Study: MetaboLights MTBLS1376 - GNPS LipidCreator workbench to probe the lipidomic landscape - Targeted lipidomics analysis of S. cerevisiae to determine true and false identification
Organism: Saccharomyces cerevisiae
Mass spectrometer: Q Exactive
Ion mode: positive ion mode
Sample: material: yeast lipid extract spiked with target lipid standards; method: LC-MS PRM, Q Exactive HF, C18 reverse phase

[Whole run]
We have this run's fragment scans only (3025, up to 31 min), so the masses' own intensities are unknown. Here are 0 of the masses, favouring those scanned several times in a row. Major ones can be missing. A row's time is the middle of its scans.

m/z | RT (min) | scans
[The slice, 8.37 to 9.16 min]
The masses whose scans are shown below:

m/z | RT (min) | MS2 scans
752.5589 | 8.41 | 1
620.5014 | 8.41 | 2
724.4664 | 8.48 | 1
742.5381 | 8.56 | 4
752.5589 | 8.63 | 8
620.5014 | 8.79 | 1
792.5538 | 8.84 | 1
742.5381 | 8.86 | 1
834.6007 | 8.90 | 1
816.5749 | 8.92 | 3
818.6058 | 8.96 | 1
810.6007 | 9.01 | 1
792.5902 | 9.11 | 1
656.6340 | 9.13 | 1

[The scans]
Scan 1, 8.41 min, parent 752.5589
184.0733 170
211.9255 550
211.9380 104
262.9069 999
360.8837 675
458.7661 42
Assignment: Ion formula probably C43H79NO7P+. A better scan would help confirm this. Much of the strong signal is not assigned to this ion.

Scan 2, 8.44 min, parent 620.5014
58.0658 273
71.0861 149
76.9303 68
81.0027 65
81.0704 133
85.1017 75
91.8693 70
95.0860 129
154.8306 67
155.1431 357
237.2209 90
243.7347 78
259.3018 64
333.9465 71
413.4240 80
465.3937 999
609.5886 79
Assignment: Tentative formulas, best first: C34H71NO6P+ 0.54. Top candidate: [M+H]+ of C34H70NO6P. If C34H71NO6P+: assigned product ions: 237.2209 C16H29O+, 155.1431 C10H19O+, 95.0860 C7H11+, 85.1017 C6H13+, 81.0704 C6H9+, 71.0861 C5H11+, 58.0658 C3H8N+.

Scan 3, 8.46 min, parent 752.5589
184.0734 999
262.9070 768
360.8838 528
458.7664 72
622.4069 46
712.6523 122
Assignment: Ion formula probably C43H79NO7P+. Much of the strong signal is not assigned to this ion.

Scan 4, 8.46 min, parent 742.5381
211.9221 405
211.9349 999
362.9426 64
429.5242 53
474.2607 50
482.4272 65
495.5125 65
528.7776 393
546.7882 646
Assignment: Ion formula probably C41H77NO8P+. A better scan would help confirm this. Much of the strong signal is not assigned to this ion.

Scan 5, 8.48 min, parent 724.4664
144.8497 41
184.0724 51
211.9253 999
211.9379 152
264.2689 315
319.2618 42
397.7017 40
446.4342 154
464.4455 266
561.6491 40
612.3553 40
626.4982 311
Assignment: Likely the lipid SHexCer 30:1;O2 (C36H69NO11S, [M+H]+).
Peaks:
- 626.4982: C36H68NO7+
- 464.4455: C30H58NO2+
- 264.2689: C18H34N+

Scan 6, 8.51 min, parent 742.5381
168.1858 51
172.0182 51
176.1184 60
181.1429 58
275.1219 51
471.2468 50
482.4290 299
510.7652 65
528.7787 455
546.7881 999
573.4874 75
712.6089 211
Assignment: Ion formula probably C41H77NO8P+. A better scan would help confirm this. Much of the strong signal is not assigned to this ion.

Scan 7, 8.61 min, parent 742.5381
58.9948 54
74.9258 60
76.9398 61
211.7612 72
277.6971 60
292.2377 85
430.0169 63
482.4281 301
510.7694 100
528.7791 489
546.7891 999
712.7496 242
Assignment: Ion formula probably C41H77NO8P+. A better scan would help confirm this. Much of the strong signal is not assigned to this ion.

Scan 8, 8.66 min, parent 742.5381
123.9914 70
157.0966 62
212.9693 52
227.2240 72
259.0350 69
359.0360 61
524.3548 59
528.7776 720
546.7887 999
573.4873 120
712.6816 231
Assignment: Ion formula probably C41H77NO8P+. A better scan would help confirm this. Much of the strong signal is not assigned to this ion.

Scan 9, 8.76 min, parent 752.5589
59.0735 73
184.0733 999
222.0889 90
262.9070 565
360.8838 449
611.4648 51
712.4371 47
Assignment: Ion formula probably C43H79NO7P+. Much of the strong signal is not assigned to this ion.

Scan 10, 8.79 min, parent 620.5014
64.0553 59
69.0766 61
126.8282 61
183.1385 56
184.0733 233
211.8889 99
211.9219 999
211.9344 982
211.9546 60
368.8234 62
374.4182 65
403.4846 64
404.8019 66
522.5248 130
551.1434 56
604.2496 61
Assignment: Ion formula probably C34H71NO6P+. A better scan would help confirm this. Much of the strong signal is not assigned to this ion.

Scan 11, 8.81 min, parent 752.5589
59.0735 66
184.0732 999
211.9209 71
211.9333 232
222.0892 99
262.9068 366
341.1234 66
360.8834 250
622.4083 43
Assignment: Ion formula probably C43H79NO7P+.
Peaks:
- 222.0892: C8H17NO4P+

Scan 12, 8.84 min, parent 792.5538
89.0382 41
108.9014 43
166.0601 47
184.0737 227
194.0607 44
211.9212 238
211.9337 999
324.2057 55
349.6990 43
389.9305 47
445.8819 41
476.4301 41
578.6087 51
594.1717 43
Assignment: Ion formula probably C45H79NO8P+. Much of the strong signal is not assigned to this ion.

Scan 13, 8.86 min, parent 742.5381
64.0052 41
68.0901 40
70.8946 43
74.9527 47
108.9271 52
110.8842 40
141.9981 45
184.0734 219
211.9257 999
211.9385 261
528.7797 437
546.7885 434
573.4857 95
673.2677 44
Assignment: Ion formula probably C41H77NO8P+. Much of the strong signal is not assigned to this ion.

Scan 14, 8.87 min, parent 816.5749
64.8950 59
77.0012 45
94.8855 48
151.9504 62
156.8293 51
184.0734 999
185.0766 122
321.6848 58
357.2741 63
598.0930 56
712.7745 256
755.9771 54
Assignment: Likely the lipid PS 38:2 (C44H82NO10P, [M+H]+). A better scan would help confirm this.

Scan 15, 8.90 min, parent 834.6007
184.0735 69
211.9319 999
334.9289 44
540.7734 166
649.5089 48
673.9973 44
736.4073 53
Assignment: Ion formula probably C48H85NO8P+. Much of the strong signal is not assigned to this ion.

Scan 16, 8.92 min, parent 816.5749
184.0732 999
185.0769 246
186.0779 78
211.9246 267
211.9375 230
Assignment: Tentatively the lipid PC 36:3;O2 (C44H82NO10P, [M+H]+).

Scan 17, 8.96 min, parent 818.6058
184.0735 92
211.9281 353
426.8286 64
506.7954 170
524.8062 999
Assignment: Ion formula probably C48H85NO7P+. This spectrum alone may not be enough to confirm it. Much of the strong signal is not assigned to this ion.

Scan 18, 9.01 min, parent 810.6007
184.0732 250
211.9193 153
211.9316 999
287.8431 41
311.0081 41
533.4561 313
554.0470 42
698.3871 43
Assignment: Ion formula C46H85NO8P+; adduct and structure open. Much of the strong signal is not assigned to this ion.

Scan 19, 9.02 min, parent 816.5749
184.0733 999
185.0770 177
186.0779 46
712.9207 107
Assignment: Likely the lipid PS 38:2 (C44H82NO10P, [M+H]+). A better scan would help confirm this.

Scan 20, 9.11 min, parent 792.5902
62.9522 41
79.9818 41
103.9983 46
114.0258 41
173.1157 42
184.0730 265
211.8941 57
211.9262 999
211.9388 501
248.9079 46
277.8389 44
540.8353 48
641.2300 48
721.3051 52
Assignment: Ion formula probably C46H83NO7P+. A better scan would help confirm this. Much of the strong signal is not assigned to this ion.

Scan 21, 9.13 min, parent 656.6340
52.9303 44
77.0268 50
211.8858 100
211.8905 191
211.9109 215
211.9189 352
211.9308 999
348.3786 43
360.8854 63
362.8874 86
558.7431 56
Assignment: Reads as inorganic or metal-containing ion.

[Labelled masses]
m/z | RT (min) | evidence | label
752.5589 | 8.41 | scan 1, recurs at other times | tentatively C43H79NO7P+ (the spectrum may be mixed) (perhaps background, or a peak's tail)
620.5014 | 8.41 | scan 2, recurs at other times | unknown (perhaps background, or a peak's tail)
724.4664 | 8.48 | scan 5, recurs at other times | likely SHexCer 30:1;O2, C36H69NO11S [M+H]+ (perhaps background, or a peak's tail)
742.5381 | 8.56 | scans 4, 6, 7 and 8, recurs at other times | tentatively C41H77NO8P+ (the spectrum may be mixed) (perhaps background, or a peak's tail)
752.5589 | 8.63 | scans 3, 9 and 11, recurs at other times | tentatively C43H79NO7P+ (the spectrum may be mixed) (perhaps background, or a peak's tail)
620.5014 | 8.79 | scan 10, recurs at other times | tentatively C34H71NO6P+ (the spectrum may be mixed) (perhaps background, or a peak's tail)
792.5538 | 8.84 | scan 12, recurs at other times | tentatively C45H79NO8P+ (the spectrum may be mixed) (perhaps background, or a peak's tail)
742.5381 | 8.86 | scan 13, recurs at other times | tentatively C41H77NO8P+ (the spectrum may be mixed) (perhaps background, or a peak's tail)
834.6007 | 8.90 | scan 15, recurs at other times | tentatively C48H85NO8P+ (the spectrum may be mixed) (perhaps background, or a peak's tail)
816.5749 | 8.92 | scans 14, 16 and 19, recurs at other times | likely PS 38:2, C44H82NO10P [M+H]+ (perhaps background, or a peak's tail)
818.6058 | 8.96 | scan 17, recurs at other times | tentatively C48H85NO7P+ (the spectrum may be mixed) (perhaps background, or a peak's tail)
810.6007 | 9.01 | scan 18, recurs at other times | probably C46H85NO8P+ (the spectrum may be mixed) (perhaps background, or a peak's tail)
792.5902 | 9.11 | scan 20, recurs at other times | tentatively C46H83NO7P+ (the spectrum may be mixed) (perhaps background, or a peak's tail)
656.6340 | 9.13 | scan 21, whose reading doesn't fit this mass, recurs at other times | unknown (perhaps background, or a peak's tail)